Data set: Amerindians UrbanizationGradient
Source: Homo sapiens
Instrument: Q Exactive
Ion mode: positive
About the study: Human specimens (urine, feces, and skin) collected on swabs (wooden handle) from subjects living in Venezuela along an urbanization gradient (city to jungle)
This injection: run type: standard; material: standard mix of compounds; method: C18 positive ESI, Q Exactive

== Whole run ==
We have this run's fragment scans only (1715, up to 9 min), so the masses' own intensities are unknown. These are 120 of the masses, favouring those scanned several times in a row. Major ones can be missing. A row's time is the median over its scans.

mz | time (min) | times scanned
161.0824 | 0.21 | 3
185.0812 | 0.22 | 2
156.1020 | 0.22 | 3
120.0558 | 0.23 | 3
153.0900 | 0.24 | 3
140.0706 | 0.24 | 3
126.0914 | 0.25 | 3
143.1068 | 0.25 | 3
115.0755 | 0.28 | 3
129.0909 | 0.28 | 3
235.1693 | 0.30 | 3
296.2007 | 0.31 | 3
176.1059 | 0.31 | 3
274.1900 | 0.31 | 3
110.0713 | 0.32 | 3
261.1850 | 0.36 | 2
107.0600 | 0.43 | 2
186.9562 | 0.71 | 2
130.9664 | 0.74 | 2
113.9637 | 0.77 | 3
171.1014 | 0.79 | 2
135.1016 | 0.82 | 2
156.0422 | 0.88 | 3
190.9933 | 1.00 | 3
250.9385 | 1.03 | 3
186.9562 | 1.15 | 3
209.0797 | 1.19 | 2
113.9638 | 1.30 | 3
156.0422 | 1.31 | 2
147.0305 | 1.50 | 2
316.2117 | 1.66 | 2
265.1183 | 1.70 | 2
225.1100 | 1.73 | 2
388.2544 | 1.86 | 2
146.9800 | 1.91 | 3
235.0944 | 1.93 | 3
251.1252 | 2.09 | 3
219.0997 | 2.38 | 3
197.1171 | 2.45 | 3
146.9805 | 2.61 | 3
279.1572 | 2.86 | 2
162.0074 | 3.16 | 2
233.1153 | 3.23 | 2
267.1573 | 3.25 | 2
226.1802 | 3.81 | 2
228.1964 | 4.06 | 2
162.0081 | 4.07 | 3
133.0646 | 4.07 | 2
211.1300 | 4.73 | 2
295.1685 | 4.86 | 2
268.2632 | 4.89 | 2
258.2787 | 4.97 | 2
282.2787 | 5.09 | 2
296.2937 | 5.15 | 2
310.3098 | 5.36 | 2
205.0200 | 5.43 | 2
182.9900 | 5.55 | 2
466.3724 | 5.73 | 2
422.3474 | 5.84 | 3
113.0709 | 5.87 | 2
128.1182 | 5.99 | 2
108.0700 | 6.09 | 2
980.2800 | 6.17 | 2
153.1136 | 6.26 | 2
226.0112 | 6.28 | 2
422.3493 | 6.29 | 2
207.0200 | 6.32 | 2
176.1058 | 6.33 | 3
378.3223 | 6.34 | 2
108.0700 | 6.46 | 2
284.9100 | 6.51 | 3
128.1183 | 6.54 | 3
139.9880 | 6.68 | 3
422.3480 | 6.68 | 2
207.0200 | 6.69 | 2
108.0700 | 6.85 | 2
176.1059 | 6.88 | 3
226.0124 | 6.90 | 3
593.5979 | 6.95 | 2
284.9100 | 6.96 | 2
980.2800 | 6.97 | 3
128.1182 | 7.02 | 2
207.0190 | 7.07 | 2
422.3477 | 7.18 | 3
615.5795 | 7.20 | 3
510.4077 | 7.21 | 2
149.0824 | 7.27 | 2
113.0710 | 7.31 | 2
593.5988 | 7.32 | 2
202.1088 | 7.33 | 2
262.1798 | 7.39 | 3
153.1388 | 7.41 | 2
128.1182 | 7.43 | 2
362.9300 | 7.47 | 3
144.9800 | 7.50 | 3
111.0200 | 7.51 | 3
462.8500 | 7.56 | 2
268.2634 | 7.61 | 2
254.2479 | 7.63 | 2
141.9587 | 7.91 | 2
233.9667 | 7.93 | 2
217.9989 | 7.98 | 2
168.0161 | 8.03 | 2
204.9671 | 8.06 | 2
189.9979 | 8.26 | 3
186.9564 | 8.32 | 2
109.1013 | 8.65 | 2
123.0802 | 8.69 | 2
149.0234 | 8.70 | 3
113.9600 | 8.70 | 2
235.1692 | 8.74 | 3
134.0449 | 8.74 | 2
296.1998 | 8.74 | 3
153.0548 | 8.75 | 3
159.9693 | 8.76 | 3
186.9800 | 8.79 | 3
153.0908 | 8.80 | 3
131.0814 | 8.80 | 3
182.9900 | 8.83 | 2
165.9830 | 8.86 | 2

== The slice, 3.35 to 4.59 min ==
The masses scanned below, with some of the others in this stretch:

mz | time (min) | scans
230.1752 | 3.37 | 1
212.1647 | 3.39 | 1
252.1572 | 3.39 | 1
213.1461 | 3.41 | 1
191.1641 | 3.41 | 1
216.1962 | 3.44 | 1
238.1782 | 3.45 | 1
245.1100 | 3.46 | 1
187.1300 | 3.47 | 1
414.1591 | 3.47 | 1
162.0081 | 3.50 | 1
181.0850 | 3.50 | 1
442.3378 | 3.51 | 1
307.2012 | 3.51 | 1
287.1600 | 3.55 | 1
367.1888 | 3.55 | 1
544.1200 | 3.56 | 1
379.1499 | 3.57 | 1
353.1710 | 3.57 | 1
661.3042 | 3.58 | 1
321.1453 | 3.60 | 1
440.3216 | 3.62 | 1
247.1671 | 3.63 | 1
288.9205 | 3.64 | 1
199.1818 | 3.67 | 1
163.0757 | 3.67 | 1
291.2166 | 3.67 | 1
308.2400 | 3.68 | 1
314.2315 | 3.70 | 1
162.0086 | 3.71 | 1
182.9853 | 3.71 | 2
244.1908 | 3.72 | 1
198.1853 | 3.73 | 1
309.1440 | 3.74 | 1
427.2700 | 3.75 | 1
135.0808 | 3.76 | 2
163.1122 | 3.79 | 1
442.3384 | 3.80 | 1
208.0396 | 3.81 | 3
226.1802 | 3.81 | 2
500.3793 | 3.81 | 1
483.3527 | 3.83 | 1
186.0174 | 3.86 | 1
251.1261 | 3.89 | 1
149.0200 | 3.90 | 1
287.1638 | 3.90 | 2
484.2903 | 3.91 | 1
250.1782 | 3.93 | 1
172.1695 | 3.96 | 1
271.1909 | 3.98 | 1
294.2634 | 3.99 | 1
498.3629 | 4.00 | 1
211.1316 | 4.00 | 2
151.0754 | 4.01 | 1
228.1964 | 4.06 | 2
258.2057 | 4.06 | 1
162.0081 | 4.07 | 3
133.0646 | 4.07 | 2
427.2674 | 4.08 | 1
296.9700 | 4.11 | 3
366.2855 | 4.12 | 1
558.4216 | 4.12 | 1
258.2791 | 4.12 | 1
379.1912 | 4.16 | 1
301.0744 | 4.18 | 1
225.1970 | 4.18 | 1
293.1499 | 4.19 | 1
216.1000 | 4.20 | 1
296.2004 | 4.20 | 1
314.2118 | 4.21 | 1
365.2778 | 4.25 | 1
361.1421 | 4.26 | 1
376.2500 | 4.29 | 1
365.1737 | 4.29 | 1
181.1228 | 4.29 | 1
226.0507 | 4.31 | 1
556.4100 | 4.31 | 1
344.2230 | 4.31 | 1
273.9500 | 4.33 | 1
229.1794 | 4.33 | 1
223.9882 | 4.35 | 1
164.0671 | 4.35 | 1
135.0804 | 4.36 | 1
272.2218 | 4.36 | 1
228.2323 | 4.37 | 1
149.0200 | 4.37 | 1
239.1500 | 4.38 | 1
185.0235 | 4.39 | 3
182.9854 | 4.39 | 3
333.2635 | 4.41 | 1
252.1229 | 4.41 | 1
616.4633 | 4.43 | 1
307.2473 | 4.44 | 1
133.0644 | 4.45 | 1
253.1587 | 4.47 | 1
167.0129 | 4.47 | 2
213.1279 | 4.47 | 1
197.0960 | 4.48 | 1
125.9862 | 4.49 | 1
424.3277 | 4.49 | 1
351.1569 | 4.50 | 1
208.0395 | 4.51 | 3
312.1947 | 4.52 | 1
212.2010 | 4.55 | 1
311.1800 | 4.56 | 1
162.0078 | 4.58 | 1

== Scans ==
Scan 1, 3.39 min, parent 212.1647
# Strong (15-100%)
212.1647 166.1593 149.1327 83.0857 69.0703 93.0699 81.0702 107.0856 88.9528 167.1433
Fragment formulas: 166.1593 C11H20N+, 149.1327 C11H17+, 83.0857 C6H11+. Composition C12H22NO2+; not identified further. Confidence 1.00.

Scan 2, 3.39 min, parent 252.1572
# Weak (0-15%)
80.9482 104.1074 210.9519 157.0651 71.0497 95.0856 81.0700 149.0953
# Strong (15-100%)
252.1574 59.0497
C12H23NNaO3+; most likely C12H23NO3 as [M+Na]+. No structure assigned. Confidence 0.92. Class: Fatty Acyls. This ion alone may not settle the call.

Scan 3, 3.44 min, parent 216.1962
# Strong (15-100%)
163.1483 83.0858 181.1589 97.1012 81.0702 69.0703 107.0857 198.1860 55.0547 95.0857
Fragments: 163.1483 C12H19+, 83.0858 C6H11+. Composition C12H26NO2+; not identified further. Confidence 1.00. Class: Fatty Acyls.

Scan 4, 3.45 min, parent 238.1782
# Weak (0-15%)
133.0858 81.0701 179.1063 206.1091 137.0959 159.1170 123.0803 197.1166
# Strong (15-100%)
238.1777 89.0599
Composition C12H25NNaO2+; not identified further. This ion alone may not settle the call. Confidence 0.98.

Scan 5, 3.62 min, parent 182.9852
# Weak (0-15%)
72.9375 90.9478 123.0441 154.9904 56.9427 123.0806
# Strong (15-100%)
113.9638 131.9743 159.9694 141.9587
Reads as inorganic or metal-containing ion. Confidence 0.80.

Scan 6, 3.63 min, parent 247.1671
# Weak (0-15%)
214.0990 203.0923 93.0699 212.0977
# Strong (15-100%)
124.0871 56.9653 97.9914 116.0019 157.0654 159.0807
Tentative composition C12H19N6+. A better scan would help confirm this.

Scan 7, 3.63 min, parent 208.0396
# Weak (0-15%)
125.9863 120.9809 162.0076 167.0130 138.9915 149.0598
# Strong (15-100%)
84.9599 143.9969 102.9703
Probably not a sample metabolite as such: calcium adduct ion, CaC7H10N3O2+. Confidence 0.80.

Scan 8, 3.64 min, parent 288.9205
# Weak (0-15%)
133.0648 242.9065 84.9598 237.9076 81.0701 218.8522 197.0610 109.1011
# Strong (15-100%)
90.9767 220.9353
Reads as inorganic or metal-containing ion. A better scan would help confirm this. Confidence 0.74.

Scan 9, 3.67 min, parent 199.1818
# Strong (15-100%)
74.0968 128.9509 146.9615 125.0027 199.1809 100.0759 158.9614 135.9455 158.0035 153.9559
Small ions: 100.0759 C5H10NO+, 74.0968 C4H12N+. No formula scored well. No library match.

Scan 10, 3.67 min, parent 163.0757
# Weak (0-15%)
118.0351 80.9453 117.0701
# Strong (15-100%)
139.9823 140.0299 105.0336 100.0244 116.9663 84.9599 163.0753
Peaks explained: 117.0701 C9H9+, 105.0336 C7H5O+. Tentative composition C10H11O2+. Much of the strong signal is not assigned to this ion.

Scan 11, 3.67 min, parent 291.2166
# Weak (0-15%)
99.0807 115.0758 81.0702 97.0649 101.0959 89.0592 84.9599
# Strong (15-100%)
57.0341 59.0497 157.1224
Fragments: 157.1224 C9H17O2+, 99.0807 C6H11O+, 59.0497 C3H7O+, 57.0341 C3H5O+. Composition C15H31O5+; not identified further. Confidence 1.00.

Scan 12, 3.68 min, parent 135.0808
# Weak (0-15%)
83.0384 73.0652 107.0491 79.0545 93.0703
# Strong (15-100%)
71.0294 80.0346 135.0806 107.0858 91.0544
Precursor loses CO to 107.0858. Peaks explained: 107.0858 C8H11+, 107.0491 C7H7O+, 91.0544 C7H7+. Composition C9H11O+; not identified further.

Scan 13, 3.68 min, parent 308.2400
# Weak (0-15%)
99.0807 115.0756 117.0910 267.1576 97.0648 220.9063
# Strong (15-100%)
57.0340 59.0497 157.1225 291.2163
Small ions: 99.0807 C6H11O+, 59.0497 C3H7O+, 57.0340 C3H5O+. No formula scored well. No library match.

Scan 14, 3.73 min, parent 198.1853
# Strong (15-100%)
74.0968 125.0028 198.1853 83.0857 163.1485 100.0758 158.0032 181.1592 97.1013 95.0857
Peaks explained: 83.0857 C6H11+, 74.0968 C4H12N+. Composition C12H24NO+; not identified further. Confidence 0.99.

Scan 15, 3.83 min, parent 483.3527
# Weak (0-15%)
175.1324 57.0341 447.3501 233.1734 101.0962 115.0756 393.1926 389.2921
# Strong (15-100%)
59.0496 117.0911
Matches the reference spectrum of PPG (8). Formula C24H50O9, ion [M+H]+, structure CC(O)COC(C)COC(C)COC(C)COC(C)COC(C)COC(C)COC(C)CO. Class: Organic oxygen compounds / Organooxygen compounds.

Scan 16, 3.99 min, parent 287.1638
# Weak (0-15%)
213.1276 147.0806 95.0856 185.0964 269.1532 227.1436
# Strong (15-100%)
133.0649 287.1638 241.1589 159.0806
Peaks explained: 241.1589 C17H21O+, 133.0649 C9H9O+. Composition C18H23O3+; not identified further. Confidence 1.00.

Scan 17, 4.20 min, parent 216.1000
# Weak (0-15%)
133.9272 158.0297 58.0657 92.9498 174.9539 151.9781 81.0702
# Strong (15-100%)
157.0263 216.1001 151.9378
Composition C11H15NNaO2+; not identified further. This ion alone may not settle the call. Confidence 0.95.

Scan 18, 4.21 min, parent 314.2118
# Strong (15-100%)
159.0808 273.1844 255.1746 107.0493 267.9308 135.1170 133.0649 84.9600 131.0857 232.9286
Fragments: 273.1844 C18H25O2+, 255.1746 C18H23O+, 159.0808 C11H11O+, 107.0493 C7H7O+. Composition C20H28NO2+; not identified further. Confidence 0.98. Class: Steroids and steroid derivatives.

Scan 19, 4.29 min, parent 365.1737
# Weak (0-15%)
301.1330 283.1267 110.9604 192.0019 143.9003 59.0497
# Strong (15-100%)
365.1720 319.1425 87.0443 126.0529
Small ions: 87.0443 C4H7O2+, 59.0497 C3H7O+. No formula scored well. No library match.

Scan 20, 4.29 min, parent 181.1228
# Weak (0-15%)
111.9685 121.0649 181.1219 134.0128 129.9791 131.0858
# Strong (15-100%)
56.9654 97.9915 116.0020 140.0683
Tentative composition C11H17O2+. A better scan would help confirm this. Much of the strong signal is not assigned to this ion.

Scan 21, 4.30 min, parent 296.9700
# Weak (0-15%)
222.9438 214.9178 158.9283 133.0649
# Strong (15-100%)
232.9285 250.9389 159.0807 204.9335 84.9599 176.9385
Reads as inorganic or metal-containing ion. Confidence 0.80.

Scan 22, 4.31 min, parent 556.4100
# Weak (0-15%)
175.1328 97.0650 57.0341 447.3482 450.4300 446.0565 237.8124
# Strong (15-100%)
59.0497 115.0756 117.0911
Small ions: 117.0911 C6H13O2+, 115.0756 C6H11O2+, 97.0650 C6H9O+, 59.0497 C3H7O+, 57.0341 C3H5O+. Ranked ion formulas (unconfirmed): C33H54N3O4+ 0.36. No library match.

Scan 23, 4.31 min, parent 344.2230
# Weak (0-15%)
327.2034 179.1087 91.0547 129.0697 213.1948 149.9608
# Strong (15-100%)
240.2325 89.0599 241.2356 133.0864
Small ions: 133.0864 C6H13O3+, 89.0599 C4H9O2+. Commonly read as 133.0864 (polyethylene glycol unit), 89.0599 (polyethylene glycol unit), though other structures fit. No formula scored well. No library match.

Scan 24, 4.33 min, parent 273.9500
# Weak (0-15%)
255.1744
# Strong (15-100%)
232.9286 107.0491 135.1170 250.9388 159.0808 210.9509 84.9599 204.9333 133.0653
Reads as inorganic or metal-containing ion. A better scan would help confirm this. Confidence 0.78.

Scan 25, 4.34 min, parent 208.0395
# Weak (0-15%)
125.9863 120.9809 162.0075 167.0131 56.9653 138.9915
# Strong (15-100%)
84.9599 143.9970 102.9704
Probably not a sample metabolite as such: calcium adduct ion, CaC7H10N3O2+. Confidence 0.80.

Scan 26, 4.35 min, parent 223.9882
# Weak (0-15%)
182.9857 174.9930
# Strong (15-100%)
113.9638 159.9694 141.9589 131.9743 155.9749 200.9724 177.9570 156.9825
Reads as inorganic or metal-containing ion. Confidence 0.80.

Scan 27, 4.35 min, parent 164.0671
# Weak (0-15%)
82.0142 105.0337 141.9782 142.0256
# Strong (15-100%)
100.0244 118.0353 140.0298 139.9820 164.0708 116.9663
No formula scored well. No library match.

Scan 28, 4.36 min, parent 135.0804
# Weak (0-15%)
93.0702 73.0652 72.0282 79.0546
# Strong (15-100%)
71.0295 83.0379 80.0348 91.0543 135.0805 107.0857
Precursor loses CO to 107.0857, C2H2O to 93.0702. Composition C9H11O+; not identified further. Much of the strong signal is not assigned to this ion.

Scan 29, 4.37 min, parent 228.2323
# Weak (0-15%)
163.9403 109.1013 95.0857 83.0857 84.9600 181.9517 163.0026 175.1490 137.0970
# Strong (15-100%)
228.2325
Fragment formulas: 109.1013 C8H13+, 95.0857 C7H11+, 83.0857 C6H11+. Composition C14H30NO+; not identified further. Confidence 0.91.

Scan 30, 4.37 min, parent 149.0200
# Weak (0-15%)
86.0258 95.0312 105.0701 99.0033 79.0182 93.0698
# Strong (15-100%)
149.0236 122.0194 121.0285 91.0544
Small ions: 79.0182 C5H3O+. No formula scored well. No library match.

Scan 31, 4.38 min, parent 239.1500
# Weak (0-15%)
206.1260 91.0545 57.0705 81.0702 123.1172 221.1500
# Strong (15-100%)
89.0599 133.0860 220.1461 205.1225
Fragment formulas: 133.0860 C6H13O3+, 91.0545 C7H7+, 89.0599 C4H9O2+, 57.0705 C4H9+. Likely pentaethylene glycol, OCCOCCOCCOCCOCCO (C10H22O6, [M+H]+). Confidence 0.73. Class: Organooxygen compounds.
Chance of each structure for C10H22O6 [M+H]+:
- pentaethylene glycol, OCCOCCOCCOCCOCCO: 73%
- not listed: 27%

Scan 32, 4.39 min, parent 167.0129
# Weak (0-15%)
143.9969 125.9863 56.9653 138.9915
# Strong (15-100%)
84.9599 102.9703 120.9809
Reads as inorganic or metal-containing ion. Confidence 0.80.

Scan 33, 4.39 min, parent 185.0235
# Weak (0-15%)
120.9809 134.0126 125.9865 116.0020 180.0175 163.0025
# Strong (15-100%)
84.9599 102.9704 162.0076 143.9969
Probably not a sample metabolite as such: calcium adduct ion, CaC5H9N2O3+. Confidence 0.93.

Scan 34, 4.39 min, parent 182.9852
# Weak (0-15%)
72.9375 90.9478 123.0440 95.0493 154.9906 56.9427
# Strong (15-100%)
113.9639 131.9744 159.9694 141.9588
Reads as inorganic or metal-containing ion. Confidence 0.80.

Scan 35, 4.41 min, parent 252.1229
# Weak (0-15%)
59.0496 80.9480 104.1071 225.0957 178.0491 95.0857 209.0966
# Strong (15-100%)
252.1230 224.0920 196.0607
Precursor loses C2H4 to 224.0920, C4H8 to 196.0607. Assigned product ions: 224.0920 C11H14NO4+, 196.0607 C9H10NO4+, 59.0496 C3H7O+. Likely CCOC(=O)c1cc(C(=O)OCC)c(C)nc1C (C13H17NO4, [M+H]+). Confidence 0.72. Class: Pyridines and derivatives.
Chance of each structure for C13H17NO4 [M+H]+:
- CCOC(=O)c1cc(C(=O)OCC)c(C)nc1C: 72%
- diethyl 2-ethylpyridine-3,5-dicarboxylate, CCOC(=O)c1cnc(CC)c(C(=O)OCC)c1: 8%
- not listed: 20%

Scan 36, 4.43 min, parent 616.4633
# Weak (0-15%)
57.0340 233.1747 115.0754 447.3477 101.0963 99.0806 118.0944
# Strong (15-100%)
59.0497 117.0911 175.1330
Fragment formulas: 117.0911 C6H13O2+, 59.0497 C3H7O+. Likely PPG (10), CC(O)COC(C)COC(C)COC(C)COC(C)COC(C)COC(C)COC(C)COC(C)COC(C)CO (C30H62O11, [M+NH4]+). Confidence 0.81. Class: Organooxygen compounds.
Chance of each structure for C30H62O11 [M+NH4]+:
- PPG (10), CC(O)COC(C)COC(C)COC(C)COC(C)COC(C)COC(C)COC(C)COC(C)COC(C)CO: 81%
- CC(O)COC(C)COC(C)COC(C)COC(C)COCC(C)OCC(C)OCC(C)OCC(C)OCC(C)O: 6%
- not listed: 13%

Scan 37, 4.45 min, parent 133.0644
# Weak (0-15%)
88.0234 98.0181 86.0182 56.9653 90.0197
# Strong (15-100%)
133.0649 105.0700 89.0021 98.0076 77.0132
Precursor loses CO to 105.0700. Composition C9H9O+; not identified further.

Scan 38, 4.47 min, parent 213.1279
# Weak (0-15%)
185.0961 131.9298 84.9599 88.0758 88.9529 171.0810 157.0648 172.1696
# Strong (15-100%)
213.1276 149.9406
Precursor loses C2H4 to 185.0961, C3H6 to 171.0810, C4H8 to 157.0648. No formula scored well. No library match.

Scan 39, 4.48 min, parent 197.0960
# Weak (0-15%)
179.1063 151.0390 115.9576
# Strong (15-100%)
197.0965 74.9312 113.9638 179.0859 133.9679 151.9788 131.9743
Precursor loses H2O to 179.0859. No formula scored well. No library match.

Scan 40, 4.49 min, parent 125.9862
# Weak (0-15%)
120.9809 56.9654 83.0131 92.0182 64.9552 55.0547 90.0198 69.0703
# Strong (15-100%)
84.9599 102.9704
Probably not a sample metabolite as such: calcium adduct ion, CaC3H4NO2+. Confidence 0.65.

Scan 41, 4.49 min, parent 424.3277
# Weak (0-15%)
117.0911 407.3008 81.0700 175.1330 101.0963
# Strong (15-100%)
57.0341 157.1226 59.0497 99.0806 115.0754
Fragments: 157.1226 C9H17O2+, 99.0806 C6H11O+, 59.0497 C3H7O+, 57.0341 C3H5O+. Tentatively C=CCOCC(C)OCC(C)OCC(C)OCC(C)OCC(C)OCC(C)O (C21H42O7, [M+NH4]+). Confidence 0.61. Class: Organooxygen compounds.
Chance of each structure for C21H42O7 [M+NH4]+:
- C=CCOCC(C)OCC(C)OCC(C)OCC(C)OCC(C)OCC(C)O: 61%
- C=CCOC(C)COC(C)COC(C)COC(C)COC(C)COC(C)CO (in silico): 3%
- not listed: 36%

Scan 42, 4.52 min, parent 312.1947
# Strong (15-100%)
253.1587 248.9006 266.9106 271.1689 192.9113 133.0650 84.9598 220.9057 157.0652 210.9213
No formula scored well. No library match.

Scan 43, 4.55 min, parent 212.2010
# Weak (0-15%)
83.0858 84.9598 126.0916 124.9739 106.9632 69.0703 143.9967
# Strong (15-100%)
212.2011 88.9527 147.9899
Assigned product ions: 126.0916 C7H12NO+, 83.0858 C6H11+. C13H26NO+; most likely C13H25NO as [M+H]+. No structure assigned.

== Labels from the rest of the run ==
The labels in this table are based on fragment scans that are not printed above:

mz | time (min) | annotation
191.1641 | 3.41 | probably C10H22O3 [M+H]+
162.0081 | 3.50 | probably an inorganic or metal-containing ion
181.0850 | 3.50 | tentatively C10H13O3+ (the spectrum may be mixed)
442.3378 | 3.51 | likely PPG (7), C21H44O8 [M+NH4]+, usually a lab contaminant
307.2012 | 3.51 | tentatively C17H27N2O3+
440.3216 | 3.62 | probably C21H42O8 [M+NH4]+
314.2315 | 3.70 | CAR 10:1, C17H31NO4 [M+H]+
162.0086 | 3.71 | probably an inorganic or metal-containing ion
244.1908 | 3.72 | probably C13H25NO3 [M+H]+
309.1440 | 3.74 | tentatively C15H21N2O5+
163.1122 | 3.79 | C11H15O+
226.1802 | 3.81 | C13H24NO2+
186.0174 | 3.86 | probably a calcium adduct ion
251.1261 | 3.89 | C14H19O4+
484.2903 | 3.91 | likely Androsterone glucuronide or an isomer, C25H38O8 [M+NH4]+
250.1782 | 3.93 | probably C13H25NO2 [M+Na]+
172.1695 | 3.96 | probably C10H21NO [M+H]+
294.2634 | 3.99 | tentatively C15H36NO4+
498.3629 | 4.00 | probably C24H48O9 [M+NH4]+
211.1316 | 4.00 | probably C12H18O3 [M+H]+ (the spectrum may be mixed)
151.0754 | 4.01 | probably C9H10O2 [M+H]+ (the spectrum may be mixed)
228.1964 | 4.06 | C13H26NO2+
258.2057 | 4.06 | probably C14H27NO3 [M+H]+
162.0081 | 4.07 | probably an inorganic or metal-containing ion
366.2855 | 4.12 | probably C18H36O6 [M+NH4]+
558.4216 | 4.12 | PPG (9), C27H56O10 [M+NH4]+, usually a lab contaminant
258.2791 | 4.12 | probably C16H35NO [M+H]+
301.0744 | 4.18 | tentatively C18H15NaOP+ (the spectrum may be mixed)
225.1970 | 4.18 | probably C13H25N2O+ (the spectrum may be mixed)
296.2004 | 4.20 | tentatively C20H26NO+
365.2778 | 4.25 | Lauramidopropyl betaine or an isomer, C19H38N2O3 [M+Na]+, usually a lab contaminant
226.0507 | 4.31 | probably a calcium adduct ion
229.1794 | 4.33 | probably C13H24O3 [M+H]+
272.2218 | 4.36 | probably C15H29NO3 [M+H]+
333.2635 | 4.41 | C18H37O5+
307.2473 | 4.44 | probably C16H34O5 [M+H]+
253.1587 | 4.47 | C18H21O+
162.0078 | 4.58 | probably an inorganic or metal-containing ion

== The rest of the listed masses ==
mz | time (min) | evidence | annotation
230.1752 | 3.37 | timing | probably [M+H]+ of the molecule that gives 252.1572 (C12H23NO3)
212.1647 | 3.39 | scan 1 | C12H22NO2+
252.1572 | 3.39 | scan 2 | probably C12H23NO3 [M+Na]+
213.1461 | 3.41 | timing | probably [M+Na]+ of the molecule that gives 191.1641 (C10H22O3)
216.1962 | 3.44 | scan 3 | C12H26NO2+
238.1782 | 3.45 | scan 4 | probably C12H25NNaO2+
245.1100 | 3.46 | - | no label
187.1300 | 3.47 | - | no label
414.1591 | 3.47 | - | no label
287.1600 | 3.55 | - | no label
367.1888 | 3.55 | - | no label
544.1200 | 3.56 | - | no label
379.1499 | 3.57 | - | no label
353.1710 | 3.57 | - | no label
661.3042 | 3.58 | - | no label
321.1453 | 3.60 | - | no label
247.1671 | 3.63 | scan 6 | tentatively C12H19N6+
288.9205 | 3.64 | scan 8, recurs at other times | probably an inorganic or metal-containing ion (perhaps background, or a peak's tail)
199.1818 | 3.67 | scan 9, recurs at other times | no label (perhaps background, or a peak's tail)
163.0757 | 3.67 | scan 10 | tentatively C10H11O2+ (the spectrum may be mixed)
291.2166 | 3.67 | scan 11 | C15H31O5+
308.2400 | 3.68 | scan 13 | no label
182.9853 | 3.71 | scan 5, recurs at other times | probably an inorganic or metal-containing ion (perhaps background, or a peak's tail)
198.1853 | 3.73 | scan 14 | C12H24NO+
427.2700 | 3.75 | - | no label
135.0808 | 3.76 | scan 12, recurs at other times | probably C9H11O+ (perhaps background, or a peak's tail)
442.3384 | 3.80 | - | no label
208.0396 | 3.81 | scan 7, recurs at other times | probably a calcium adduct ion (perhaps background, or a peak's tail)
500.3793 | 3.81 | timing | probably [M+NH4]+ of the molecule that gives 483.3527 (putatively PPG (8)), usually a lab contaminant
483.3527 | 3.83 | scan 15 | putatively PPG (8), C24H50O9 [M+H]+, usually a lab contaminant
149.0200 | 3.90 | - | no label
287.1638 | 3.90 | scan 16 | C18H23O3+
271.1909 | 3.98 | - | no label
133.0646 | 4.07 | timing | probably [M+H-H2O]+ of the molecule that gives 151.0754 (C9H10O2)
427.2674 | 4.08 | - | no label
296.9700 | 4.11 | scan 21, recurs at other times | probably an inorganic or metal-containing ion (perhaps background, or a peak's tail)
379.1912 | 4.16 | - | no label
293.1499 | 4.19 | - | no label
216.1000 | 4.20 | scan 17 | probably C11H15NNaO2+
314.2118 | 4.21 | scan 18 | C20H28NO2+
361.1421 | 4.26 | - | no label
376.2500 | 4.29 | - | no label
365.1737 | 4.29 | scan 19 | no label
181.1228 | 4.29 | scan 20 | tentatively C11H17O2+ (the spectrum may be mixed)
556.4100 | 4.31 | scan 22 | no label
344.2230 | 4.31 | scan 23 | no label
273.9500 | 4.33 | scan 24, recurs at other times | probably an inorganic or metal-containing ion (perhaps background, or a peak's tail)
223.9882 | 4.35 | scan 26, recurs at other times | probably an inorganic or metal-containing ion (perhaps background, or a peak's tail)
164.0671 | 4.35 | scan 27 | no label
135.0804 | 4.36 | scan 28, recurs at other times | probably C9H11O+ (the spectrum may be mixed) (perhaps background, or a peak's tail)
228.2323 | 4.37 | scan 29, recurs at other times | C14H30NO+ (perhaps background, or a peak's tail)
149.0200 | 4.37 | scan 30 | no label
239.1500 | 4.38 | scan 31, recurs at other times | likely pentaethylene glycol, C10H22O6 [M+H]+, usually a lab contaminant (perhaps background, or a peak's tail)
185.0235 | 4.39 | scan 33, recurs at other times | probably a calcium adduct ion (perhaps background, or a peak's tail)
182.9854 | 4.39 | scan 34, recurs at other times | probably an inorganic or metal-containing ion (perhaps background, or a peak's tail)
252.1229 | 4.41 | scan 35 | likely CCOC(=O)c1cc(C(=O)OCC)c(C)nc1C, C13H17NO4 [M+H]+
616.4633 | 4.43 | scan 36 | likely PPG (10), C30H62O11 [M+NH4]+, usually a lab contaminant
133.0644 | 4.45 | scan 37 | probably C9H9O+
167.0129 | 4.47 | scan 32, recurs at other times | probably an inorganic or metal-containing ion (perhaps background, or a peak's tail)
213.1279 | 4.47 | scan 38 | no label
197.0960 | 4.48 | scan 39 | no label
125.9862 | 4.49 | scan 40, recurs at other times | probably a calcium adduct ion (perhaps background, or a peak's tail)
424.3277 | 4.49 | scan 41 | tentatively C=CCOCC(C)OCC(C)OCC(C)OCC(C)OCC(C)OCC(C)O, C21H42O7 [M+NH4]+, usually a lab contaminant
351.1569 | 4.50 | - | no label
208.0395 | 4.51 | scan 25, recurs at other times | probably a calcium adduct ion (perhaps background, or a peak's tail)
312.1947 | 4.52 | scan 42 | no label
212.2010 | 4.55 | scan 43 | probably C13H25NO [M+H]+
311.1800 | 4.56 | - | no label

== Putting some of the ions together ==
- At 3.39 min, 2 masses probably come from one molecule, C12H23NO3: 252.1572 [M+Na]+ and 230.1752 [M+H]+.
- At 3.41 min, 2 masses probably come from one molecule, C10H22O3: 191.1641 [M+H]+ and 213.1461 [M+Na]+.
- At 3.83 min, 2 masses probably come from one molecule, putatively PPG (8) (C24H50O9), usually a lab contaminant: 483.3527 [M+H]+ and 500.3793 [M+NH4]+.
- At 4.01 min, 2 masses probably come from one molecule, C9H10O2: 151.0754 [M+H]+ and 133.0646 [M+H-H2O]+.